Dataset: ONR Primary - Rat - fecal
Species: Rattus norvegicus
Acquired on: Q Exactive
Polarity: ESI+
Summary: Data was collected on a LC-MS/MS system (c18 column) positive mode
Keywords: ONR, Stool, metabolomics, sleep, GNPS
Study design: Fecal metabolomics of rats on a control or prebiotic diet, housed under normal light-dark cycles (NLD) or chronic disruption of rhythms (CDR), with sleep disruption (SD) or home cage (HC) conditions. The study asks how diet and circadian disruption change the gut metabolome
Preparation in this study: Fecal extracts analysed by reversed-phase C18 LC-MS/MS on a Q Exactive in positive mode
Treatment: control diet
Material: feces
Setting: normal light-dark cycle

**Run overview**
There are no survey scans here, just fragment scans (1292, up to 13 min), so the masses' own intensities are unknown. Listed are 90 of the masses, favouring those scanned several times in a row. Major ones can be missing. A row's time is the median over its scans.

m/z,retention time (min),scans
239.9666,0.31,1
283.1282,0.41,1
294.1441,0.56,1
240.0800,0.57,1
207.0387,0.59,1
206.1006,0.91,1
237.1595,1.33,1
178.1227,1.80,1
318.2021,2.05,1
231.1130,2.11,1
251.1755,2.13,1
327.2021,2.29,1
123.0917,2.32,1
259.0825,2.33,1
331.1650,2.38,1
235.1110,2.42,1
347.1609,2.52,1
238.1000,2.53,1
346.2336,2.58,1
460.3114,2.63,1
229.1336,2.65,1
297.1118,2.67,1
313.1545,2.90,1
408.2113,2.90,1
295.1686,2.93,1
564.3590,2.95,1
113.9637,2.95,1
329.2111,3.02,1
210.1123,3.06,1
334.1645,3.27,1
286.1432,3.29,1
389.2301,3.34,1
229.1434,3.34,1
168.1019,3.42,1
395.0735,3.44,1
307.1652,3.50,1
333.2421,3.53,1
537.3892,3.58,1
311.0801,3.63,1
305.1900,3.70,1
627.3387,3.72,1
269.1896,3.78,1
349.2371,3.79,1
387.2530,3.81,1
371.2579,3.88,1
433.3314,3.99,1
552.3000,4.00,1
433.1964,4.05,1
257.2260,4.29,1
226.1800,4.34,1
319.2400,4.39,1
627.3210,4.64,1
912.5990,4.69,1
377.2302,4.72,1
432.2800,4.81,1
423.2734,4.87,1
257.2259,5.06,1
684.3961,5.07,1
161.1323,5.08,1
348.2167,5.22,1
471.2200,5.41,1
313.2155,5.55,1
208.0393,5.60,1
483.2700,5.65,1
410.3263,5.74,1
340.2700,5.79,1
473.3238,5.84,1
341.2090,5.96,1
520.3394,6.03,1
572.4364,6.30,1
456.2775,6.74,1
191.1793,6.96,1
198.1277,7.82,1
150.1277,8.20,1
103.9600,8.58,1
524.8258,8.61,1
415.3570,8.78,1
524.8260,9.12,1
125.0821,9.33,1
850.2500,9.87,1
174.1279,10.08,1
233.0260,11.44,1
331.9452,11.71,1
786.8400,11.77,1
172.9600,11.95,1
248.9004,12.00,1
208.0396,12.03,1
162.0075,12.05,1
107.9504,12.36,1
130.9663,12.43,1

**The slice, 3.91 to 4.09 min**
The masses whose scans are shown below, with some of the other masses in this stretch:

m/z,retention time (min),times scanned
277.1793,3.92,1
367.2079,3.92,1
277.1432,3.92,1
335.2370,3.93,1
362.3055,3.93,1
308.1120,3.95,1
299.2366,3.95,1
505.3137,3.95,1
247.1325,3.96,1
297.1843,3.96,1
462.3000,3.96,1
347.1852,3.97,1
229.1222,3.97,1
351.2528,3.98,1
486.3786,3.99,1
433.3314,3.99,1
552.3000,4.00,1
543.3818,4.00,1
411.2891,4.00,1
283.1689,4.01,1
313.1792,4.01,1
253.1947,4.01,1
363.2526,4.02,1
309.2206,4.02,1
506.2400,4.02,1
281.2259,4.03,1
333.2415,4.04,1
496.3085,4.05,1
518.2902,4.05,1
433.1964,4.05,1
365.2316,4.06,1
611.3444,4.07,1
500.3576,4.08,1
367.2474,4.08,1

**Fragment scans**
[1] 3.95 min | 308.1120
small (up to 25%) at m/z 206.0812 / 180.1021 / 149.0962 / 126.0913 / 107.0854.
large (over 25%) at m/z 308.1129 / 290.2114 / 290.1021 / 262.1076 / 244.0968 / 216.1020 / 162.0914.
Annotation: Ion C15H18NO6+, likely [M+H]+ of C15H17NO6; structure open.
Fragment ions: 308.1129 precursor; 290.1021 C15H16NO5+ loss of H2O; 262.1076 C14H16NO4+ loss of CH2O2; 244.0968 C14H14NO3+ loss of CH2O2 + H2O; 216.1020 C13H14NO2+ loss of C2H4O4; 206.0812 C11H12NO3+ loss of C4H6O3; 180.1021 C10H14NO2+ loss of C5H4O4; 162.0914 C10H12NO+ loss of C5H6O5; 149.0962 C10H13O+ loss of C5H5NO5; 126.0913 C7H12NO+ loss of C8H6O5; 107.0854 C8H11+

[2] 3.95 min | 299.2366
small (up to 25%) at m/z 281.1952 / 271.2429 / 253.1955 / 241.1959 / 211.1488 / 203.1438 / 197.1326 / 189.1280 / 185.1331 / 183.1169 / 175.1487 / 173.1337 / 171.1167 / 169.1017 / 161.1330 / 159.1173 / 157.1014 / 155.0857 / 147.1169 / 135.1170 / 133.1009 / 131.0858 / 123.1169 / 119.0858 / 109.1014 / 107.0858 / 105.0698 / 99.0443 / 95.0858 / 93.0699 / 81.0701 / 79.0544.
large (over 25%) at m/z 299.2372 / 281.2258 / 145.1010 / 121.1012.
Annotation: Ion formula C21H31O+; adduct and structure open. Class: Steroids and steroid derivatives.
Fragment ions: 299.2372 precursor; 281.2258 C21H29+ loss of H2O; 271.2429 C20H31+ loss of CO; 253.1955 C19H25+ loss of C2H6O; 241.1959 C18H25+ loss of C3H6O; 211.1488 C16H19+ loss of C5H12O; 203.1438 C14H19O+ loss of C7H12; 197.1326 C15H17+ loss of C6H14O; 189.1280 C13H17O+ loss of C8H14; 185.1331 C14H17+ loss of C7H14O; 183.1169 C14H15+ loss of C7H16O; 175.1487 C13H19+ loss of C8H12O; 171.1167 C13H15+ loss of C8H16O; 169.1017 C13H13+ loss of C8H18O; 161.1330 C12H17+ loss of C9H14O; 159.1173 C12H15+ loss of C9H16O; 157.1014 C12H13+ loss of C9H18O; 155.0857 C12H11+ loss of C9H20O; 147.1169 C11H15+ loss of C10H16O; 145.1010 C11H13+ loss of C10H18O; 135.1170 C10H15+ loss of C11H16O; 133.1009 C10H13+ loss of C11H18O; 131.0858 C10H11+ loss of C11H20O; 123.1169 C9H15+ loss of C12H16O; 121.1012 C9H13+ loss of C12H18O; 119.0858 C9H11+ loss of C12H20O; 109.1014 C8H13+ loss of C13H18O; 107.0858 C8H11+ loss of C13H20O; 105.0698 C8H9+ loss of C13H22O; 95.0858 C7H11+; 93.0699 C7H9+; 81.0701 C6H9+; 79.0544 C6H7+

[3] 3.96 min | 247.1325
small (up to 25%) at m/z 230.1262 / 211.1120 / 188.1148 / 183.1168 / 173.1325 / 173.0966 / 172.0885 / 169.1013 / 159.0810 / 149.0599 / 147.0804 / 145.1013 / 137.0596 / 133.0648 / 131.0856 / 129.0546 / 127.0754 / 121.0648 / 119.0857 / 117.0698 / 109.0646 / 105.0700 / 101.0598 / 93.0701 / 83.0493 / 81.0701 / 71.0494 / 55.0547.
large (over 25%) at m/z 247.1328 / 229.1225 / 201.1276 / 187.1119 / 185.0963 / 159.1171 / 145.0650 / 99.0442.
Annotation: Ion formula C15H19O3+; adduct and structure open.
Fragment ions: 247.1328 precursor; 229.1225 C15H17O2+ loss of H2O; 211.1120 C15H15O+ loss of 2 H2O; 201.1276 C14H17O+ loss of CH2O2; 187.1119 C13H15O+ loss of C2H4O2; 185.0963 C13H13O+ loss of C2H6O2; 183.1168 C14H15+ loss of CH2O2 + H2O; 173.1325 C13H17+ loss of C2H2O3; 173.0966 C12H13O+ loss of C3H6O2; 172.0885 C12H12O+•; 169.1013 C13H13+ loss of C2H6O3; 159.1171 C12H15+ loss of C3H4O3; 159.0810 C11H11O+ loss of C4H8O2; 149.0599 C9H9O2+ loss of C6H10O; 147.0804 C10H11O+ loss of C5H8O2; 145.1013 C11H13+ loss of C4H6O3; 145.0650 C10H9O+ loss of C5H10O2; 137.0596 C8H9O2+ loss of C7H10O; 133.0648 C9H9O+ loss of C6H10O2; 131.0856 C10H11+ loss of C5H8O3; 129.0546 C6H9O3+ loss of C9H10; 127.0754 C7H11O2+ loss of C8H8O; 121.0648 C8H9O+ loss of C7H10O2; 119.0857 C9H11+ loss of C6H8O3; 117.0698 C9H9+ loss of C6H10O3; 109.0646 C7H9O+ loss of C8H10O2; 105.0700 C8H9+ loss of C7H10O3; 101.0598 C5H9O2+ loss of C10H10O; 99.0442 C5H7O2+ loss of C10H12O; 93.0701 C7H9+ loss of C8H10O3; 83.0493 C5H7O+ loss of C10H12O2; 81.0701 C6H9+ loss of C9H10O3; 71.0494 C4H7O+ loss of C11H12O2; 55.0547 C4H7+ loss of C11H12O3

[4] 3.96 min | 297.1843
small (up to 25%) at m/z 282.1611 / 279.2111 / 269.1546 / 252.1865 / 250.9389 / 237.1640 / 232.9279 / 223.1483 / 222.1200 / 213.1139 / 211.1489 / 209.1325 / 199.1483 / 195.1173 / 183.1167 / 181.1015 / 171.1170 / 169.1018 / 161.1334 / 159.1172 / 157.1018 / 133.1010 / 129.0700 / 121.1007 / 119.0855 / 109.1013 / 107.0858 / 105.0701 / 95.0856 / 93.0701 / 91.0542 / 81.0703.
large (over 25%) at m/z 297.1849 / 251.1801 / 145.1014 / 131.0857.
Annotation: Ion formula C20H25O2+; adduct and structure open.
Fragment ions: 297.1849 precursor; 269.1546 C18H21O2+ loss of C2H4; 252.1865 C19H24+•; 251.1801 C19H23+ loss of CH2O2; 237.1640 C18H21+ loss of C2H4O2; 223.1483 C17H19+ loss of C3H6O2; 211.1489 C16H19+ loss of C4H6O2; 209.1325 C16H17+ loss of C4H8O2; 199.1483 C15H19+ loss of C5H6O2; 195.1173 C15H15+ loss of C5H10O2; 183.1167 C14H15+ loss of C6H10O2; 181.1015 C14H13+ loss of C6H12O2; 171.1170 C13H15+ loss of C7H10O2; 169.1018 C13H13+ loss of C7H12O2; 161.1334 C12H17+ loss of C8H8O2; 159.1172 C12H15+ loss of C8H10O2; 157.1018 C12H13+ loss of C8H12O2; 145.1014 C11H13+ loss of C9H12O2; 133.1010 C10H13+ loss of C10H12O2; 131.0857 C10H11+ loss of C10H14O2; 129.0700 C10H9+ loss of C10H16O2; 121.1007 C9H13+ loss of C11H12O2; 119.0855 C9H11+ loss of C11H14O2; 109.1013 C8H13+ loss of C12H12O2; 107.0858 C8H11+ loss of C12H14O2; 105.0701 C8H9+ loss of C12H16O2; 95.0856 C7H11+; 93.0701 C7H9+; 91.0542 C7H7+; 81.0703 C6H9+

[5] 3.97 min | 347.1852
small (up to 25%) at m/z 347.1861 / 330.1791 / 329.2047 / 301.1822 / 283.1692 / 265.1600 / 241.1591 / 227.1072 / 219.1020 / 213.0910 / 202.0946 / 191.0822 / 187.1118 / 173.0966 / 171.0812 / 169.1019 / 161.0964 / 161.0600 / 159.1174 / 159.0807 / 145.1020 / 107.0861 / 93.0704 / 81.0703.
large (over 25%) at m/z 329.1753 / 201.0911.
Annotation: Ion formula C20H27O5+; adduct and structure open. Class: Prenol lipids.
Fragment ions: 347.1861 precursor; 329.1753 C20H25O4+ loss of H2O; 283.1692 C19H23O2+ loss of CH2O2 + H2O; 265.1600 C19H21O+; 227.1072 C15H15O2+ loss of C5H12O3; 219.1020 C13H15O3+ loss of C7H12O2; 213.0910 C14H13O2+ loss of C6H14O3; 201.0911 C13H13O2+ loss of C7H14O3; 187.1118 C13H15O+ loss of C7H12O4; 161.0600 C10H9O2+ loss of C10H18O3; 159.0807 C11H11O+ loss of C9H16O4; 107.0861 C8H11+

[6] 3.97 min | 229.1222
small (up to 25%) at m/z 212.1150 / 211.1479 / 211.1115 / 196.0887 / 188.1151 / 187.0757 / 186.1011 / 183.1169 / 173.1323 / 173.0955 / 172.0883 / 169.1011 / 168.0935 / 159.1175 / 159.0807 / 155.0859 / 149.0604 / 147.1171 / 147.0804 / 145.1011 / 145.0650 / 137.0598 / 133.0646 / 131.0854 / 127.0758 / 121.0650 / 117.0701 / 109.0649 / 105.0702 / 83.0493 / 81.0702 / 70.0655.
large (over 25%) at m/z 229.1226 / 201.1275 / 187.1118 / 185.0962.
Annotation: Ion formula C15H17O2+; adduct and structure open.
Fragment ions: 229.1226 precursor; 211.1115 C15H15O+ loss of H2O; 201.1275 C14H17O+ loss of CO; 187.1118 C13H15O+ loss of C2H2O; 187.0757 C12H11O2+ loss of C3H6; 185.0962 C13H13O+ loss of C2H4O; 183.1169 C14H15+ loss of CH2O2; 173.1323 C13H17+ loss of C2O2; 173.0955 C12H13O+ loss of C3H4O; 172.0883 C12H12O+•; 169.1011 C13H13+ loss of C2H4O2; 159.1175 C12H15+ loss of C3H2O2; 159.0807 C11H11O+ loss of C4H6O; 155.0859 C12H11+ loss of C3H6O2; 149.0604 C9H9O2+ loss of C6H8; 147.1171 C11H15+ loss of C4H2O2; 147.0804 C10H11O+ loss of C5H6O; 145.1011 C11H13+ loss of C4H4O2; 145.0650 C10H9O+ loss of C5H8O; 137.0598 C8H9O2+ loss of C7H8; 133.0646 C9H9O+ loss of C6H8O; 131.0854 C10H11+ loss of C5H6O2; 127.0758 C7H11O2+ loss of C8H6; 121.0650 C8H9O+ loss of C7H8O; 109.0649 C7H9O+ loss of C8H8O; 105.0702 C8H9+ loss of C7H8O2; 83.0493 C5H7O+ loss of C10H10O; 81.0702 C6H9+ loss of C9H8O2

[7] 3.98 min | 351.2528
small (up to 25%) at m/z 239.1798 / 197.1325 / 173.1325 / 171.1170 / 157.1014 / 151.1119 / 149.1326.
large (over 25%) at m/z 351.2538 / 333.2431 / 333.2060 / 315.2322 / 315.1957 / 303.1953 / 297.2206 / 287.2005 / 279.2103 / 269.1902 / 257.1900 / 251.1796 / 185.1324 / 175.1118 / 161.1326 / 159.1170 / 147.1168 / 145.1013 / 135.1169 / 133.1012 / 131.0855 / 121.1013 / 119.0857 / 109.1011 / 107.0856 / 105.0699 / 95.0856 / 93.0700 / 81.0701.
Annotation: Tentative composition C21H35O4+.
Fragment ions: 351.2538 precursor; 333.2431 C21H33O3+ loss of H2O; 315.2322 C21H31O2+ loss of 2 H2O; 303.1953 C19H27O3+; 297.2206 C21H29O+ loss of 3 H2O; 287.2005 C19H27O2+; 279.2103 C21H27+; 269.1902 C19H25O+; 257.1900 C18H25O+; 251.1796 C19H23+; 239.1798 C18H23+; 185.1324 C14H17+; 175.1118 C12H15O+ loss of C9H20O3; 173.1325 C13H17+ loss of C8H18O4; 171.1170 C13H15+; 161.1326 C12H17+ loss of C9H18O4; 159.1170 C12H15+ loss of C9H20O4; 157.1014 C12H13+; 151.1119 C10H15O+; 149.1326 C11H17+; 147.1168 C11H15+; 145.1013 C11H13+; 135.1169 C10H15+; 133.1012 C10H13+; 131.0855 C10H11+; 121.1013 C9H13+; 119.0857 C9H11+; 109.1011 C8H13+; 107.0856 C8H11+; 105.0699 C8H9+; 95.0856 C7H11+; 93.0700 C7H9+; 81.0701 C6H9+
Structure candidates for C21H34O4 [M+H]+, most likely first: 3alpha,20alpha,21-Trihydroxy-5beta-pregnane-11-one, CC12CC(=O)C3C(CCC4CC(O)CCC43C)C1CCC2C(O)CO 0.13; Pregnanetriolone, CC(O)C1(O)CCC2C3CCC4CC(O)CCC4(C)C3C(=O)CC21C 0.06; none of these 0.81

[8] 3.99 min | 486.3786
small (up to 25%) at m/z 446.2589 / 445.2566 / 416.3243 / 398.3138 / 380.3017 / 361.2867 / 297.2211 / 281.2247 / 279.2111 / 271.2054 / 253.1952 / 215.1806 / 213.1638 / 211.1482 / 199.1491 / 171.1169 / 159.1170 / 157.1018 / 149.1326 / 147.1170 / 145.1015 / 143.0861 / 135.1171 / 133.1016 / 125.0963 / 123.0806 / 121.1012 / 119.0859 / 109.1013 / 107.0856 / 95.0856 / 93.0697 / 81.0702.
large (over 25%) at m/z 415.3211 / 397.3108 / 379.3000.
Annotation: Ion C27H52NO6+, likely [M+NH4]+ of C27H48O6; structure open. Class: Steroids and steroid derivatives.
Fragment ions: 415.3211 C27H43O3+; 397.3108 C27H41O2+; 253.1952 C19H25+; 213.1638 C16H21+; 211.1482 C16H19+; 199.1491 C15H19+; 171.1169 C13H15+; 159.1170 C12H15+; 157.1018 C12H13+; 147.1170 C11H15+; 145.1015 C11H13+; 143.0861 C11H11+; 135.1171 C10H15+; 133.1016 C10H13+; 125.0963 C8H13O+; 121.1012 C9H13+; 109.1013 C8H13+; 107.0856 C8H11+; 95.0856 C7H11+; 93.0697 C7H9+; 81.0702 C6H9+

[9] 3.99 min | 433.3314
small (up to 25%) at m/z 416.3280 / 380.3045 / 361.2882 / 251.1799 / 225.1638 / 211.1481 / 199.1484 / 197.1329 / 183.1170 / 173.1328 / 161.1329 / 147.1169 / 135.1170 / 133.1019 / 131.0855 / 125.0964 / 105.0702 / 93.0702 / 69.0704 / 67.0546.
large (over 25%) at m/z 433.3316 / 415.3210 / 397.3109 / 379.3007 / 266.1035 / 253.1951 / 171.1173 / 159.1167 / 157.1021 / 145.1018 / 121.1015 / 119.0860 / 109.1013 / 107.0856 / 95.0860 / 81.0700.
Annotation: Elutes with scan 8, and the two masses fit one molecule, C27H48O6, as [M+NH4]+ there and [M+H-2H2O]+ here. So this ion is probably C27H45O4+.
Fragment ions: 433.3316 precursor; 415.3210 C27H43O3+ loss of H2O; 397.3109 C27H41O2+ loss of 2 H2O; 379.3007 C27H39O+ loss of 3 H2O; 361.2882 C27H37+; 199.1484 C15H19+; 183.1170 C14H15+; 173.1328 C13H17+; 171.1173 C13H15+; 159.1167 C12H15+; 157.1021 C12H13+; 147.1169 C11H15+; 145.1018 C11H13+; 135.1170 C10H15+; 133.1019 C10H13+; 131.0855 C10H11+; 121.1015 C9H13+; 119.0860 C9H11+; 109.1013 C8H13+; 107.0856 C8H11+; 105.0702 C8H9+; 95.0860 C7H11+; 93.0702 C7H9+; 81.0700 C6H9+; 69.0704 C5H9+; 67.0546 C5H7+

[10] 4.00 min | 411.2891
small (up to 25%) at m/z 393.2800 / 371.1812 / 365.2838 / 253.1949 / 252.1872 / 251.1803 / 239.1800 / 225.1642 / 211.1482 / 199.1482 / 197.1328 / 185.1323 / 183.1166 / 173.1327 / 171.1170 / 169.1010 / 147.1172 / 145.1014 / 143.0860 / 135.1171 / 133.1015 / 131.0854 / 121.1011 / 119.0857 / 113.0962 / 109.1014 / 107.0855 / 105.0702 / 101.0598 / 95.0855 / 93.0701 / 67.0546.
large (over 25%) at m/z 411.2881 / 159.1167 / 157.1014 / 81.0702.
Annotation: Ion C27H39O3+, likely [M+H-2H2O]+ of C27H42O5; structure open. Class: Steroids and steroid derivatives.
Fragment ions: 411.2881 precursor; 393.2800 C27H37O2+ loss of H2O; 365.2838 C26H37O+ loss of CH2O2; 253.1949 C19H25+ loss of C8H14O3; 252.1872 C19H24+•; 251.1803 C19H23+ loss of C8H16O3; 239.1800 C18H23+ loss of C9H16O3; 225.1642 C17H21+ loss of C10H18O3; 211.1482 C16H19+; 199.1482 C15H19+; 197.1328 C15H17+; 185.1323 C14H17+; 183.1166 C14H15+; 173.1327 C13H17+; 171.1170 C13H15+; 169.1010 C13H13+; 159.1167 C12H15+; 157.1014 C12H13+; 147.1172 C11H15+; 145.1014 C11H13+; 143.0860 C11H11+; 135.1171 C10H15+; 133.1015 C10H13+; 131.0854 C10H11+; 121.1011 C9H13+; 119.0857 C9H11+; 113.0962 C7H13O+; 109.1014 C8H13+; 107.0855 C8H11+; 105.0702 C8H9+; 101.0598 C5H9O2+; 95.0855 C7H11+; 93.0701 C7H9+; 81.0702 C6H9+; 67.0546 C5H7+

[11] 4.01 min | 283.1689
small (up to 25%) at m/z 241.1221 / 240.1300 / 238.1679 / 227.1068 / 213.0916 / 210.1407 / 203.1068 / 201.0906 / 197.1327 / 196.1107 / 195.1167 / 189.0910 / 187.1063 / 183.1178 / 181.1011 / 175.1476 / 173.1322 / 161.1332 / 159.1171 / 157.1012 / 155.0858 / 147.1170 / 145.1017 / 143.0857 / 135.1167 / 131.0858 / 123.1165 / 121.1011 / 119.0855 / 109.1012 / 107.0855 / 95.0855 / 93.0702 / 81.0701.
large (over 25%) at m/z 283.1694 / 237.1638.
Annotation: Ion formula C19H23O2+; adduct and structure open.
Fragment ions: 283.1694 precursor; 241.1221 C16H17O2+ loss of C3H6; 237.1638 C18H21+ loss of CH2O2; 227.1068 C15H15O2+ loss of C4H8; 213.0916 C14H13O2+ loss of C5H10; 203.1068 C13H15O2+ loss of C6H8; 201.0906 C13H13O2+ loss of C6H10; 197.1327 C15H17+ loss of C4H6O2; 195.1167 C15H15+ loss of C4H8O2; 189.0910 C12H13O2+ loss of C7H10; 183.1178 C14H15+ loss of C5H8O2; 181.1011 C14H13+ loss of C5H10O2; 175.1476 C13H19+ loss of C6H4O2; 173.1322 C13H17+ loss of C6H6O2; 161.1332 C12H17+ loss of C7H6O2; 159.1171 C12H15+ loss of C7H8O2; 157.1012 C12H13+ loss of C7H10O2; 155.0858 C12H11+ loss of C7H12O2; 147.1170 C11H15+ loss of C8H8O2; 145.1017 C11H13+ loss of C8H10O2; 143.0857 C11H11+ loss of C8H12O2; 135.1167 C10H15+ loss of C9H8O2; 131.0858 C10H11+ loss of C9H12O2; 123.1165 C9H15+ loss of C10H8O2; 121.1011 C9H13+ loss of C10H10O2; 119.0855 C9H11+ loss of C10H12O2; 109.1012 C8H13+ loss of C11H10O2; 107.0855 C8H11+ loss of C11H12O2; 95.0855 C7H11+ loss of C12H12O2; 93.0702 C7H9+ loss of C12H14O2; 81.0701 C6H9+

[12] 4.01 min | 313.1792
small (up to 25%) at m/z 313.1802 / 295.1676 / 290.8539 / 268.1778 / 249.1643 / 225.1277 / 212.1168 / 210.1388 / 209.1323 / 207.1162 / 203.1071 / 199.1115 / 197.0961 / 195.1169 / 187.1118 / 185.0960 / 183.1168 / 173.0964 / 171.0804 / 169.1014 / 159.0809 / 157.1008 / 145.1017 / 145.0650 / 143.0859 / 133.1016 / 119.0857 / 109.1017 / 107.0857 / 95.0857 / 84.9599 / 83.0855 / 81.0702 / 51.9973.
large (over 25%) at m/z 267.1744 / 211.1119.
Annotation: Level 3: related to the [M+H-H2O]+ ion of 7-hydroxy-1,4a-dimethyl-9-oxo-7-propan-2-yl-2,3,4,4b,5,6,10,10a-octahydrophenanthrene-1-carboxylic acid, CC(C)C1(O)C=C2C(=O)CC3C(C)(C(=O)O)CCCC3(C)C2CC1, with -H4 (-4.0313 Da). Ion formula C20H25O3+. The scaffold is a hypothesis.
Fragment ions: 313.1802 precursor; 267.1744 C19H23O+ loss of CH2O2; 249.1643 C19H21+ loss of CH2O2 + H2O; 225.1277 C16H17O+ loss of C4H8O2; 211.1119 C15H15O+ loss of C5H10O2; 209.1323 C16H17+ loss of C4H8O3; 207.1162 C16H15+ loss of C4H10O3; 197.0961 C14H13O+ loss of C6H12O2; 195.1169 C15H15+ loss of C5H10O3; 185.0960 C13H13O+ loss of C7H12O2; 183.1168 C14H15+ loss of C6H10O3; 171.0804 C12H11O+ loss of C8H14O2; 169.1014 C13H13+ loss of C7H12O3; 159.0809 C11H11O+ loss of C9H14O2; 157.1008 C12H13+ loss of C8H12O3; 145.1017 C11H13+ loss of C9H12O3; 145.0650 C10H9O+ loss of C10H16O2; 143.0859 C11H11+ loss of C9H14O3; 133.1016 C10H13+ loss of C10H12O3; 119.0857 C9H11+ loss of C11H14O3; 109.1017 C8H13+; 107.0857 C8H11+; 95.0857 C7H11+; 81.0702 C6H9+

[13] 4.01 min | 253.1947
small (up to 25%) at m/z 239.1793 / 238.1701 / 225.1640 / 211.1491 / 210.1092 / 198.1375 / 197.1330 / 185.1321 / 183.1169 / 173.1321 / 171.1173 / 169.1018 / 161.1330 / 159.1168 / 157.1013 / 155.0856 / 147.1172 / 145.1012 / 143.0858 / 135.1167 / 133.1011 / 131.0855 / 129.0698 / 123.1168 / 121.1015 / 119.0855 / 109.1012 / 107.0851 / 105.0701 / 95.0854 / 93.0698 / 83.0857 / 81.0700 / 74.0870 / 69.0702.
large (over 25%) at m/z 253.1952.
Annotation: Ion formula C19H25+; adduct and structure open.
Fragment ions: 253.1952 precursor; 239.1793 C18H23+ loss of CH2; 225.1640 C17H21+ loss of C2H4; 211.1491 C16H19+ loss of C3H6; 197.1330 C15H17+ loss of C4H8; 185.1321 C14H17+ loss of C5H8; 183.1169 C14H15+ loss of C5H10; 173.1321 C13H17+ loss of C6H8; 171.1173 C13H15+ loss of C6H10; 169.1018 C13H13+ loss of C6H12; 161.1330 C12H17+ loss of C7H8; 159.1168 C12H15+ loss of C7H10; 157.1013 C12H13+ loss of C7H12; 155.0856 C12H11+ loss of C7H14; 147.1172 C11H15+ loss of C8H10; 145.1012 C11H13+ loss of C8H12; 143.0858 C11H11+ loss of C8H14; 135.1167 C10H15+ loss of C9H10; 133.1011 C10H13+ loss of C9H12; 131.0855 C10H11+ loss of C9H14; 129.0698 C10H9+ loss of C9H16; 123.1168 C9H15+ loss of C10H10; 121.1015 C9H13+ loss of C10H12; 119.0855 C9H11+ loss of C10H14; 109.1012 C8H13+ loss of C11H12; 107.0851 C8H11+ loss of C11H14; 105.0701 C8H9+ loss of C11H16; 95.0854 C7H11+ loss of C12H14; 93.0698 C7H9+ loss of C12H16; 83.0857 C6H11+ loss of C13H14; 81.0700 C6H9+ loss of C13H16; 69.0702 C5H9+ loss of C14H16
Structure candidates, most likely first: Dehydroepiandrosterone, CC12CCC3C(CC=C4CC(O)CCC43C)C1CCC2=O as [M+H-2H2O]+ 0.23; Cc1ccc2c(c1)C(O)CC1C2CCC2(C)CCCC12 as [M+H-H2O]+ 0.03; none of these 0.74

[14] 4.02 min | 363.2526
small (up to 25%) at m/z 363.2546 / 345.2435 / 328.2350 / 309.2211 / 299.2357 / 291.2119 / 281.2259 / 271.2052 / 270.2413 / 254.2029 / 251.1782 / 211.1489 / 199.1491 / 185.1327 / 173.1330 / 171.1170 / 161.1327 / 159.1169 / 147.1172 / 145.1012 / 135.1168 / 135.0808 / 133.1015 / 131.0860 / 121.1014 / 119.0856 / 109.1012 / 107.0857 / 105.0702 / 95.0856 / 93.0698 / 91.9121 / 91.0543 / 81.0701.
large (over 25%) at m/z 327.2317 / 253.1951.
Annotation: Ion C22H35O4+, likely [M+H]+ of C22H34O4; structure open. Class: Steroids and steroid derivatives.
Fragment ions: 363.2546 precursor; 345.2435 C22H33O3+ loss of H2O; 327.2317 C22H31O2+ loss of 2 H2O; 309.2211 C22H29O+ loss of 3 H2O; 291.2119 C22H27+; 281.2259 C21H29+; 271.2052 C19H27O+ loss of C3H8O3; 253.1951 C19H25+; 199.1491 C15H19+ loss of C7H16O4; 185.1327 C14H17+ loss of C8H18O4; 173.1330 C13H17+ loss of C9H18O4; 171.1170 C13H15+ loss of C9H20O4; 161.1327 C12H17+; 159.1169 C12H15+; 147.1172 C11H15+; 145.1012 C11H13+; 135.1168 C10H15+; 135.0808 C9H11O+; 133.1015 C10H13+; 131.0860 C10H11+; 121.1014 C9H13+; 119.0856 C9H11+; 109.1012 C8H13+; 107.0857 C8H11+; 105.0702 C8H9+; 95.0856 C7H11+; 93.0698 C7H9+; 91.0543 C7H7+; 81.0701 C6H9+
Structure candidates, most likely first: Dinorhyocholic acid, CC(C(=O)O)C1CCC2C3C(O)C(O)C4CC(O)CCC4(C)C3CCC12C as [M+H-H2O]+ 0.12; CC1C(=O)OC2CC3C4CCC5CC(O)C(O)CC5(C)C4CCC3(C)C21 as [M+H]+ 0.09; CC(C(=O)O)C1CCC2C3CCC4CC(O)CCC4(C)C3C(=O)CC12C as [M+H]+ 0.08; Dinoravicholic acid, CC(C(=O)O)C1C(O)CC2C3C(O)CC4CC(O)CCC4(C)C3CCC21C as [M+H-H2O]+ 0.07; none of these 0.64

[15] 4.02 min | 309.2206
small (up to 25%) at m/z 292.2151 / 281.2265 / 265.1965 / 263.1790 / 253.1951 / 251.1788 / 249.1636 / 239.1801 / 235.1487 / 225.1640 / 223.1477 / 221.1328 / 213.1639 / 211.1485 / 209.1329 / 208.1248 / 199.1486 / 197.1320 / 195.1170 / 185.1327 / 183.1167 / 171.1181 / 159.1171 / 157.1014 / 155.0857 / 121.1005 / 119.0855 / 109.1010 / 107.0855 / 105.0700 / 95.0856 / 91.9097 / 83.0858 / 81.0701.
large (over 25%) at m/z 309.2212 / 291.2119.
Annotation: Ion formula C22H29O+; adduct and structure open.
Fragment ions: 309.2212 precursor; 291.2119 C22H27+ loss of H2O; 281.2265 C21H29+ loss of CO; 263.1790 C20H23+ loss of C2H6O; 253.1951 C19H25+ loss of C3H4O; 251.1788 C19H23+ loss of C3H6O; 249.1636 C19H21+ loss of C3H8O; 239.1801 C18H23+ loss of C4H6O; 235.1487 C18H19+ loss of C4H10O; 225.1640 C17H21+ loss of C5H8O; 223.1477 C17H19+ loss of C5H10O; 221.1328 C17H17+ loss of C5H12O; 213.1639 C16H21+ loss of C6H8O; 211.1485 C16H19+ loss of C6H10O; 209.1329 C16H17+ loss of C6H12O; 208.1248 C16H16+•; 199.1486 C15H19+ loss of C7H10O; 197.1320 C15H17+ loss of C7H12O; 195.1170 C15H15+ loss of C7H14O; 185.1327 C14H17+ loss of C8H12O; 183.1167 C14H15+ loss of C8H14O; 159.1171 C12H15+ loss of C10H14O; 157.1014 C12H13+ loss of C10H16O; 155.0857 C12H11+ loss of C10H18O; 121.1005 C9H13+ loss of C13H16O; 119.0855 C9H11+ loss of C13H18O; 109.1010 C8H13+; 107.0855 C8H11+; 105.0700 C8H9+; 95.0856 C7H11+; 83.0858 C6H11+; 81.0701 C6H9+

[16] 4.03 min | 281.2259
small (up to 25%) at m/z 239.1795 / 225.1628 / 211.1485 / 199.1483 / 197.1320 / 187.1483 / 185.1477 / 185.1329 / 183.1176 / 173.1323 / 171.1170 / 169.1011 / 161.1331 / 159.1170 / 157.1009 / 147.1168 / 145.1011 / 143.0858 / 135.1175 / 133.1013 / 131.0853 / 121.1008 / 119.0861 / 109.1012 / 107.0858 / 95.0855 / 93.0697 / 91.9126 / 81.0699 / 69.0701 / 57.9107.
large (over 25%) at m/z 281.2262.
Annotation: Ion formula C21H29+; adduct and structure open.
Fragment ions: 281.2262 precursor; 239.1795 C18H23+ loss of C3H6; 211.1485 C16H19+ loss of C5H10; 199.1483 C15H19+ loss of C6H10; 197.1320 C15H17+ loss of C6H12; 187.1483 C14H19+ loss of C7H10; 185.1329 C14H17+ loss of C7H12; 183.1176 C14H15+ loss of C7H14; 173.1323 C13H17+ loss of C8H12; 171.1170 C13H15+ loss of C8H14; 169.1011 C13H13+ loss of C8H16; 161.1331 C12H17+ loss of C9H12; 159.1170 C12H15+ loss of C9H14; 157.1009 C12H13+ loss of C9H16; 147.1168 C11H15+ loss of C10H14; 145.1011 C11H13+ loss of C10H16; 143.0858 C11H11+ loss of C10H18; 135.1175 C10H15+ loss of C11H14; 133.1013 C10H13+ loss of C11H16; 131.0853 C10H11+ loss of C11H18; 121.1008 C9H13+ loss of C12H16; 119.0861 C9H11+ loss of C12H18; 109.1012 C8H13+ loss of C13H16; 107.0858 C8H11+ loss of C13H18; 95.0855 C7H11+ loss of C14H18; 93.0697 C7H9+ loss of C14H20; 81.0699 C6H9+; 69.0701 C5H9+

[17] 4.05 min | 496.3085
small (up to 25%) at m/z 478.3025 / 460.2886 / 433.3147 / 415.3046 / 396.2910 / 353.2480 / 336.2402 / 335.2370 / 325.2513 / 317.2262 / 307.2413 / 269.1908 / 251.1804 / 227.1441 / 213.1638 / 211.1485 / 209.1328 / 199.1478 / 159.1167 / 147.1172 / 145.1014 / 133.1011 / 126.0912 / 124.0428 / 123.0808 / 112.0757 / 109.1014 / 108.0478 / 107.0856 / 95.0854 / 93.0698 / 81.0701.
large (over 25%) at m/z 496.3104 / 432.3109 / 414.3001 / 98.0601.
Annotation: Ion C27H46NO5S+, likely [M+H]+ of C27H45NO5S; structure open. Class: Steroids and steroid derivatives.
Fragment ions: 496.3104 precursor; 460.2886 C27H42NO3S+ loss of 2 H2O; 432.3109 C26H42NO4+ loss of CH4OS; 414.3001 C26H40NO3+; 396.2910 C26H38NO2+; 353.2480 C24H33O2+; 335.2370 C24H31O+; 251.1804 C19H23+; 213.1638 C16H21+; 211.1485 C16H19+; 209.1328 C16H17+; 159.1167 C12H15+; 147.1172 C11H15+; 145.1014 C11H13+; 126.0912 C7H12NO+; 123.0808 C8H11O+; 109.1014 C8H13+; 108.0478 C3H10NOS+; 98.0601 C5H8NO+; 95.0854 C7H11+; 93.0698 C7H9+; 81.0701 C6H9+
Structure candidates for C27H45NO5S [M+H]+, most likely first: CC(CCC(=O)NCCS(C)=O)C1CCC2C3C(O)CC4CC(O)CCC4(C)C3CC(=O)C12C (in silico) 0.14; none of these 0.86

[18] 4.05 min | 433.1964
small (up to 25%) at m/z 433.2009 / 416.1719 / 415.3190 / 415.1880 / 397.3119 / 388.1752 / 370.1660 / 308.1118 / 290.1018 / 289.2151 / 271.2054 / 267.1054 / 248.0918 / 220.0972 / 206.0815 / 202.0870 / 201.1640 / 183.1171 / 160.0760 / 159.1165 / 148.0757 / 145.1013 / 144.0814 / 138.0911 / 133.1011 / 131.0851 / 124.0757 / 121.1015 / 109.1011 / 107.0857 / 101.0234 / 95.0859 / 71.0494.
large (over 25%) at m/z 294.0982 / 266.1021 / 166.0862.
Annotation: Ion formula C22H29N2O7+; adduct and structure open.
Fragment ions: 433.2009 precursor; 416.1719 C22H26NO7+ loss of NH3; 415.1880 C22H27N2O6+ loss of H2O; 388.1752 C21H26NO6+ loss of CH3NO; 370.1660 C21H24NO5+ loss of CH5NO2; 308.1118 C15H18NO6+ loss of C7H11NO; 294.0982 C14H16NO6+ loss of C8H13NO; 290.1018 C15H16NO5+ loss of C7H13NO2; 271.2054 C19H27O+ loss of C3H2N2O6; 266.1021 C13H16NO5+ loss of C9H13NO2; 248.0918 C13H14NO4+ loss of C9H15NO3; 220.0972 C12H14NO3+; 206.0815 C11H12NO3+; 202.0870 C12H12NO2+; 201.1640 C15H21+; 183.1171 C14H15+; 166.0862 C9H12NO2+; 160.0760 C10H10NO+; 159.1165 C12H15+; 148.0757 C9H10NO+; 145.1013 C11H13+; 144.0814 C10H10N+; 138.0911 C8H12NO+; 133.1011 C10H13+; 131.0851 C10H11+; 124.0757 C7H10NO+; 121.1015 C9H13+; 109.1011 C8H13+; 107.0857 C8H11+; 101.0234 C4H5O3+; 95.0859 C7H11+; 71.0494 C4H7O+

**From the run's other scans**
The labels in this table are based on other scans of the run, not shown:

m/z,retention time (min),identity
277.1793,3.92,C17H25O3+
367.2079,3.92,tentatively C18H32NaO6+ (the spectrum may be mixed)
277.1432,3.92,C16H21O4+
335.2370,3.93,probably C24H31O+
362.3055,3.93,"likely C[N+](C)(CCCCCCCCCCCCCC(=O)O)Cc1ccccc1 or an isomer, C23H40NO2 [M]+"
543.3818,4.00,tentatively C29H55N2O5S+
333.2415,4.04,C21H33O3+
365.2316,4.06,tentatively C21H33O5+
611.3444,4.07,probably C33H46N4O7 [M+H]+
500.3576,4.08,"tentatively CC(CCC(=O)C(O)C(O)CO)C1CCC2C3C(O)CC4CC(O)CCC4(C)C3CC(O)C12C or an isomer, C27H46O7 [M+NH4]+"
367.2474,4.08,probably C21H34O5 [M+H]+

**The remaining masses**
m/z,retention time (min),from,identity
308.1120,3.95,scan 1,probably C15H17NO6 [M+H]+
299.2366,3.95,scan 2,C21H31O+
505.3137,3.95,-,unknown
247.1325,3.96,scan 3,C15H19O3+
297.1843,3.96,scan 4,C20H25O2+
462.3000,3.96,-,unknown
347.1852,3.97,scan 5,C20H27O5+
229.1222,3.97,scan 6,C15H17O2+
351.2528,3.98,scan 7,tentatively C21H35O4+
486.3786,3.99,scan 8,probably C27H48O6 [M+NH4]+
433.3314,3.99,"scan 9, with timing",probably [M+H-2H2O]+ of the molecule that gives 486.3786 (C27H48O6)
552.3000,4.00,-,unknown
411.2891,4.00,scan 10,probably C27H42O5 [M+H-2H2O]+
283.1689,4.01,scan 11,C19H23O2+
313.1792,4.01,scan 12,C20H25O3+
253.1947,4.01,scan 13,C19H25+
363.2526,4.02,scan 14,probably C22H34O4 [M+H]+
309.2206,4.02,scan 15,C22H29O+
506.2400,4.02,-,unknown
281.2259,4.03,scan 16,C21H29+
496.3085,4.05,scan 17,probably C27H45NO5S [M+H]+
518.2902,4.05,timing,probably [M+Na]+ of the molecule that gives 496.3085 (C27H45NO5S)
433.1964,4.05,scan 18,C22H29N2O7+

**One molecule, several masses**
- At 3.99 min, 2 masses probably come from one molecule, C27H48O6: 486.3786 [M+NH4]+ and 433.3314 [M+H-2H2O]+.
- At 4.05 min, 2 masses probably come from one molecule, C27H45NO5S: 496.3085 [M+H]+ and 518.2902 [M+Na]+.